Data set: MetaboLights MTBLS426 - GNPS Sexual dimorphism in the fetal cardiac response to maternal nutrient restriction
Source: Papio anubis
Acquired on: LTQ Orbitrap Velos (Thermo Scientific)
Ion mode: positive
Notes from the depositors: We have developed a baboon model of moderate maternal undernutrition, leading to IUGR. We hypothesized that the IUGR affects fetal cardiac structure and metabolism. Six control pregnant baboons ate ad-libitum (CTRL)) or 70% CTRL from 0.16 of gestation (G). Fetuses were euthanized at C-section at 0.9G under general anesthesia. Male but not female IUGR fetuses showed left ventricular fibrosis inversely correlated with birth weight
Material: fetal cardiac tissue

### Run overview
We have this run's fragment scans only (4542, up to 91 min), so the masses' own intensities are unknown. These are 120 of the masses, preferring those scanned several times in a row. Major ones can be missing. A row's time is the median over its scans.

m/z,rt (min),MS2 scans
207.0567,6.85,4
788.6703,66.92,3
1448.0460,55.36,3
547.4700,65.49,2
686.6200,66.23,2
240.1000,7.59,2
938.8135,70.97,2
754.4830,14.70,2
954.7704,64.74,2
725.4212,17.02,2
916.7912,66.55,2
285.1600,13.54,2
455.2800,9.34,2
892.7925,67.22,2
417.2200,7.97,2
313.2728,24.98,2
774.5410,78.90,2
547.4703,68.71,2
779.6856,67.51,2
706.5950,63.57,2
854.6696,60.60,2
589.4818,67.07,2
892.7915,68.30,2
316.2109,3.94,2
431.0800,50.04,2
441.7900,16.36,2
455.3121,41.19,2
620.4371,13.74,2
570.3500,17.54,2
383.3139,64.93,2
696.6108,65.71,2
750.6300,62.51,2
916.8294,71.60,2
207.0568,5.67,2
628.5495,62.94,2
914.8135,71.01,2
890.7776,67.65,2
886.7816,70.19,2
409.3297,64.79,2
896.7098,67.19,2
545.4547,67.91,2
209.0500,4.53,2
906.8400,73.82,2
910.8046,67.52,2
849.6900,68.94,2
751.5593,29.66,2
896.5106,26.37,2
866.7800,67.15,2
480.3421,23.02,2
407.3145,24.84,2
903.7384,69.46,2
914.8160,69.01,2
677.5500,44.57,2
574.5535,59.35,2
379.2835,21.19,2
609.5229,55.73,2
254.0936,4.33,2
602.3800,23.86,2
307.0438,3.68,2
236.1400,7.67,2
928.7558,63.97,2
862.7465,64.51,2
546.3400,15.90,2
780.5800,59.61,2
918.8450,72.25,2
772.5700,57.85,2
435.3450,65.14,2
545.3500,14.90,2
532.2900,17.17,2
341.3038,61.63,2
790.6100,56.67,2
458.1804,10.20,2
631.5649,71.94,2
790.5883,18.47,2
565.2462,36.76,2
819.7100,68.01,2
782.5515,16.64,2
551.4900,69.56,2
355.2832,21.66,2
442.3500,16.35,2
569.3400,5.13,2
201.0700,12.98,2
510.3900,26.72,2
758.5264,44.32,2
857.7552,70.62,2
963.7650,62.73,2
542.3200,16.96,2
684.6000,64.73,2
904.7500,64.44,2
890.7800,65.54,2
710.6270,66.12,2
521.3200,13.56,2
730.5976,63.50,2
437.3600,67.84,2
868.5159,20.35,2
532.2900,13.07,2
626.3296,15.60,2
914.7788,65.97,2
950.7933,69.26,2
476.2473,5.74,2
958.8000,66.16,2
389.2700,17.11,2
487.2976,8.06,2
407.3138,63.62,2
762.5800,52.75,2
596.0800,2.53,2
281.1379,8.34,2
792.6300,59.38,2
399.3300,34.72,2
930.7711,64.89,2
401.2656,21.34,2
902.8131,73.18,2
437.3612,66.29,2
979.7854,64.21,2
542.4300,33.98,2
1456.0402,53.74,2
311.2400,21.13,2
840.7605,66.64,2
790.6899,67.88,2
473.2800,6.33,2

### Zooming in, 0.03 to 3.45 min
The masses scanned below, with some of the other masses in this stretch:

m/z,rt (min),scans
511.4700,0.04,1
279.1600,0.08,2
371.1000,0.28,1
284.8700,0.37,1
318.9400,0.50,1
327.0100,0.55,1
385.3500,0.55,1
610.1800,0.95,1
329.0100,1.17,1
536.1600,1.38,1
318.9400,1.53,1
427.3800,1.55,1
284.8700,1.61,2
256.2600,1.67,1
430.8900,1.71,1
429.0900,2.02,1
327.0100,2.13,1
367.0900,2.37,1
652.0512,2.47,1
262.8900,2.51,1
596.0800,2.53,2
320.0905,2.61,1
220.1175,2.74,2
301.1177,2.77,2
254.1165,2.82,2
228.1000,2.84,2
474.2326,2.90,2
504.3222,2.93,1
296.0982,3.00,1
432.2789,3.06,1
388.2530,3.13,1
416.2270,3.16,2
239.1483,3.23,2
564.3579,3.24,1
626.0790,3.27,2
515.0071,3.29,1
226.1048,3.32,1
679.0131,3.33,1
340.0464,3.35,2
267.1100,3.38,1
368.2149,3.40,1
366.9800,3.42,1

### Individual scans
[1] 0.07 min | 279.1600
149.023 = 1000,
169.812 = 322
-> Likely formula C16H22O4 ([M+H]+, ion C16H23O4+). Class: Benzene and substituted derivatives. This scan alone may not settle the call.
Possible structures for C16H22O4 [M+H]+ (probability): Octyl hydrogen phthalate, CCCCCCCCOC(=O)c1ccccc1C(=O)O 0.21; not listed 0.79
Peaks: 149.023 C8H5O3+

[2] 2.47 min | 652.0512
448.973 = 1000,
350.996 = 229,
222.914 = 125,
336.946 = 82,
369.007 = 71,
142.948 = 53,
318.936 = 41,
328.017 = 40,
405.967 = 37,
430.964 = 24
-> Reads as inorganic or metal-containing ion.

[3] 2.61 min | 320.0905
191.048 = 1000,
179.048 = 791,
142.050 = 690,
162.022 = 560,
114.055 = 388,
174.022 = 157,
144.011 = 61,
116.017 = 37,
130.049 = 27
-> Likely formula C11H17N3O6S ([M+H]+, ion C11H18N3O6S+). Class: Carboxylic acids and derivatives.
Possible structures for C11H17N3O6S [M+H]+ (probability): NC(CSCN1C(=O)CCC1C(=O)O)C(=O)NCC(=O)O 0.19; not listed 0.81
Peaks: 114.055 C5H8NO2+; 142.050 C6H8NO3+; 144.011 C5H6NO2S+; 162.022 C5H8NO3S+; 174.022 C6H8NO3S+; 179.048 C5H11N2O3S+; 191.048 C6H11N2O3S+

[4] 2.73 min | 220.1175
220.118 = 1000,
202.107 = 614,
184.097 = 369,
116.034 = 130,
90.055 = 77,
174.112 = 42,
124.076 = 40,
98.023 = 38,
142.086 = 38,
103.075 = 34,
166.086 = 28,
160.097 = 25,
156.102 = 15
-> Putatively pantothenic acid (C9H17NO5, [M+H]+): OCC(C)(C)C(O)C(=O)NCCC(=O)O. (Organic oxygen compounds > Organooxygen compounds).
Peaks: 90.055 C3H8NO2+; 98.023 C4H4NO2+; 103.075 C5H11O2+ from *C(O)C(C)(C)CO; 116.034 C4H6NO3+ from *C(=O)NCCC(=O)O; 124.076 C7H10NO+; 142.086 C7H12NO2+ (C2H6O3 lost); 156.102 C8H14NO2+ (CH2O2 + H2O lost); 160.097 C7H14NO3+ from *CNC(=O)C(O)C(C)(C)CO; 174.112 C8H16NO3+ (CH2O2 lost); 184.097 C9H14NO3+ (2 H2O lost); 202.107 C9H16NO4+ (H2O lost); 220.118 precursor

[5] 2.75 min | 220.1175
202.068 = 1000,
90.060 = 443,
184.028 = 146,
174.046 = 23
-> Ion formula probably C9H18NO5+. Some main peaks are unassigned, so the spectrum may be mixed.

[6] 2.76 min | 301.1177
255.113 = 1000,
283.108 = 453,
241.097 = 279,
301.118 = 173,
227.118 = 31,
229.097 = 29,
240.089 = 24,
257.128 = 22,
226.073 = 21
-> Likely formula C16H16N2O4 ([M+H]+, ion C16H17N2O4+).
Possible structures for C16H16N2O4 [M+H]+ (probability): C=CC1=C(C)C(=CC2=C(C)C(=CCC(=O)O)C(=O)N2)NC1=O (in silico) 0.05; C=CC1=C(C)C(=O)NC1=CC1=C(C)C(=CCC(=O)O)C(=O)N1 (in silico) 0.05; not listed 0.90
Peaks: 241.097 C14H13N2O2+ (C2H4O2 lost); 255.113 C15H15N2O2+ (CH2O2 lost); 283.108 C16H15N2O3+ (H2O lost); 301.118 precursor

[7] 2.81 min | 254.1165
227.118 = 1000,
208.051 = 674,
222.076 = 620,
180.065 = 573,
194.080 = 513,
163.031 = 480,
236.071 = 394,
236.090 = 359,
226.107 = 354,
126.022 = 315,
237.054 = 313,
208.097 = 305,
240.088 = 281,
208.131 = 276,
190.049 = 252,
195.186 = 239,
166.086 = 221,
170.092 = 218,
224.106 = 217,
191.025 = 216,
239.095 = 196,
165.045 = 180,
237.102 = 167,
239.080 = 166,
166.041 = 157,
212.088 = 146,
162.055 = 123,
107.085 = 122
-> Neutral losses: CH2O to 224.106. Small ions: 107.085 C8H11+.

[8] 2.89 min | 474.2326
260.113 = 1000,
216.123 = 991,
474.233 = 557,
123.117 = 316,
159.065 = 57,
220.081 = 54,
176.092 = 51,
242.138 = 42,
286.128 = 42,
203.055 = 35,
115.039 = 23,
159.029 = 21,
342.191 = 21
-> Ion formula probably C22H36NO10+.
Peaks: 123.117 C9H15+; 159.065 C7H11O4+; 176.092 C7H14NO4+; 216.123 C10H18NO4+; 220.081 C8H14NO6+; 242.138 C12H20NO4+; 260.113 C11H18NO6+; 286.128 C13H20NO6+; 474.233 precursor

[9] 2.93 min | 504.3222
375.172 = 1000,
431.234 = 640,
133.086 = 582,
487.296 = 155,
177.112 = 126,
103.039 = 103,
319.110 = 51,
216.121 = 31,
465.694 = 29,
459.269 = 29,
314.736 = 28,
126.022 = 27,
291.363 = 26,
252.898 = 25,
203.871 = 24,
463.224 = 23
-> Ion formula probably C29H47NO4P+.
Possible structures for C29H43O4P [M+NH4]+ (probability): CC(C)(C)c1cc2c(c(C(C)(C)C)c1)OP(=O)(O)Oc1c(cc(C(C)(C)C)cc1C(C)(C)C)C2 0.28; not listed 0.72
Peaks: 319.110 C17H20O4P+; 375.172 C21H28O4P+; 431.234 C25H36O4P+ (C4H11N lost); 487.296 C29H44O4P+ (NH3 lost)

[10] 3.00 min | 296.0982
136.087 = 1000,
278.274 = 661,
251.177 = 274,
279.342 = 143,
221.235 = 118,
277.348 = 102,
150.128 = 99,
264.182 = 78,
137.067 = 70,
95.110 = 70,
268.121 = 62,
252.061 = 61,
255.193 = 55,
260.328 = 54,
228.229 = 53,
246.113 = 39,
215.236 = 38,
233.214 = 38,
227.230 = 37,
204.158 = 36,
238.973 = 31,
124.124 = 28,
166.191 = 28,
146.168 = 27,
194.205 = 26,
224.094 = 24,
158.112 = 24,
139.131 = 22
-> Small ions: 136.087 C7H10N3+.

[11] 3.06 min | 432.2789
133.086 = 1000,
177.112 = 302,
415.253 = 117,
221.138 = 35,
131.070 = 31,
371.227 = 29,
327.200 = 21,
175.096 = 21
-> [M+NH4]+ of C18H38O10; best candidate, uncertain: Nonaethylene glycol, OCCOCCOCCOCCOCCOCCOCCOCCOCCO. Class: Organooxygen compounds.
Possible structures for C18H38O10 [M+NH4]+ (probability): Nonaethylene glycol, OCCOCCOCCOCCOCCOCCOCCOCCOCCO 0.69; not listed 0.31
Peaks: 133.086 C6H13O3+; 177.112 C8H17O4+; 415.253 C18H39O10+ (NH3 lost)

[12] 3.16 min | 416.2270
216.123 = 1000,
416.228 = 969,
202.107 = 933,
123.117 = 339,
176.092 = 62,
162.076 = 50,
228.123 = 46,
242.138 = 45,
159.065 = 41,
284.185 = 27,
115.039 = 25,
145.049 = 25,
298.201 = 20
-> Ion formula probably C20H34NO8+.
Peaks: 123.117 C9H15+; 159.065 C7H11O4+; 162.076 C6H12NO4+; 176.092 C7H14NO4+; 202.107 C9H16NO4+; 216.123 C10H18NO4+; 228.123 C11H18NO4+; 242.138 C12H20NO4+; 416.228 precursor

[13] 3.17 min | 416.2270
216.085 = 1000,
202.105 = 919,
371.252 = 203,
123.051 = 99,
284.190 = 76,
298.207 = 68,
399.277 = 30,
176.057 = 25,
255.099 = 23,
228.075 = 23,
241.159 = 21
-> Composition C20H34NO8+; not identified further. This scan alone may not settle the call. Some main peaks are unassigned, so the spectrum may be mixed.

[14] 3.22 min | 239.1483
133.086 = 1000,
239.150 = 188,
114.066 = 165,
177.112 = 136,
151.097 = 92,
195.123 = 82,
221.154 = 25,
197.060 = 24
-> [M+H]+ of C10H22O6, probably pentaethylene glycol, OCCOCCOCCOCCOCCO. Class: Organooxygen compounds.
Possible structures for C10H22O6 [M+H]+ (probability): pentaethylene glycol, OCCOCCOCCOCCOCCO 0.73; not listed 0.27
Peaks: 133.086 C6H13O3+ from *CCOCCOCCO; 151.097 C6H15O4+ from *OCCOCCOCCO; 177.112 C8H17O4+ from *CCOCCOCCOCCO; 195.123 C8H19O5+ (C2H4O lost); 239.150 precursor

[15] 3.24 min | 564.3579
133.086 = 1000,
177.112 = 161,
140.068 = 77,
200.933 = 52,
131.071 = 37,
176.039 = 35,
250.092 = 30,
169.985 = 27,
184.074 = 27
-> [M+NH4]+ of C24H50O13, probably dodecaethylene glycol, OCCOCCOCCOCCOCCOCCOCCOCCOCCOCCOCCOCCO. Class: Organooxygen compounds.
Possible structures for C24H50O13 [M+NH4]+ (probability): dodecaethylene glycol, OCCOCCOCCOCCOCCOCCOCCOCCOCCOCCOCCOCCO 0.89; not listed 0.11
Peaks: 133.086 C6H13O3+ from *CCOCCOCCO; 177.112 C8H17O4+ from *CCOCCOCCOCCO

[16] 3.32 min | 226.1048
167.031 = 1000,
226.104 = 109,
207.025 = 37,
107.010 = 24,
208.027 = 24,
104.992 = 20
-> [M+Na]+ of C9H17NO4, probably Acetylcarnitine, CC(=O)OC(CC(=O)O)C[N+](C)(C)C.
Possible structures for C9H18NO4 [M+Na]+ (probability): Acetylcarnitine, CC(=O)OC(CC(=O)O)C[N+](C)(C)C 0.77; not listed 0.23
Peaks: 167.031 C6H8NaO4+ (C3H9N lost); 226.104 precursor

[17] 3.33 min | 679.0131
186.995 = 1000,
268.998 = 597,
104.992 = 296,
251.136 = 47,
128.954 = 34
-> Reads as salt cluster ion (C16H24O16Na9+).

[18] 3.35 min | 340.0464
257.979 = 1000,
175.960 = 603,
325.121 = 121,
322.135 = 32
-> Reads as inorganic or metal-containing ion.

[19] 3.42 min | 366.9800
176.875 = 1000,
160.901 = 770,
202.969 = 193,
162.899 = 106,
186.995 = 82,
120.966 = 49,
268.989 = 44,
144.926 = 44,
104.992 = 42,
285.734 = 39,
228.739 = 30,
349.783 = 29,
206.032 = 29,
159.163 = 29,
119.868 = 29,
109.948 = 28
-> Reads as inorganic or metal-containing ion.

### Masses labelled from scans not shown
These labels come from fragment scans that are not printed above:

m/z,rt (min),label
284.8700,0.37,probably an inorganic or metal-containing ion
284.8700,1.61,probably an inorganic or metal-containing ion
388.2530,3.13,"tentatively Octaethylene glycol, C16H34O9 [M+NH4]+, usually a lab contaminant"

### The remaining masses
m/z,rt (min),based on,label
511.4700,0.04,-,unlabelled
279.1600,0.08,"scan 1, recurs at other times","probably C16H22O4 [M+H]+ (perhaps background, or a peak's tail)"
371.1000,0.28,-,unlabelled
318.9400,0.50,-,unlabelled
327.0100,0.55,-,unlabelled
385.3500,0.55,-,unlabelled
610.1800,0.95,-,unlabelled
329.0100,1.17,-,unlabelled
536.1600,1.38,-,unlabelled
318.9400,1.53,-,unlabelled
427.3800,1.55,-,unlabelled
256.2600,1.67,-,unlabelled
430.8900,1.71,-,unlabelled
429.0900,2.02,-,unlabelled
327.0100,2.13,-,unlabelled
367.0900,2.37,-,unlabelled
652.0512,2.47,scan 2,probably an inorganic or metal-containing ion
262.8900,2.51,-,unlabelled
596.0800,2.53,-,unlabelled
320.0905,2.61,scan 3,probably C11H17N3O6S [M+H]+
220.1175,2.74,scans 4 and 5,"putatively pantothenic acid, C9H17NO5 [M+H]+"
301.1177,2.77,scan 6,probably C16H16N2O4 [M+H]+
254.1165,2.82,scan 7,unlabelled
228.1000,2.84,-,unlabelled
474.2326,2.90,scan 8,tentatively C22H36NO10+
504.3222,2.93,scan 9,tentatively C29H47NO4P+
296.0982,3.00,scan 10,unlabelled
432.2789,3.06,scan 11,"tentatively Nonaethylene glycol, C18H38O10 [M+NH4]+, usually a lab contaminant"
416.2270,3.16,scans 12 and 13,tentatively C20H34NO8+
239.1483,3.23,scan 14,"likely pentaethylene glycol, C10H22O6 [M+H]+, usually a lab contaminant"
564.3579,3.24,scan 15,"likely dodecaethylene glycol, C24H50O13 [M+NH4]+, usually a lab contaminant"
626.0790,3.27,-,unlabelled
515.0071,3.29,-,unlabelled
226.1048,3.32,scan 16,"likely Acetylcarnitine, C9H17NO4 [M+Na]+"
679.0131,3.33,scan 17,probably a salt cluster ion
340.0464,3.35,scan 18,probably an inorganic or metal-containing ion
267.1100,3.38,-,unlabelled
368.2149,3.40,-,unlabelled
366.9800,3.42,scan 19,probably an inorganic or metal-containing ion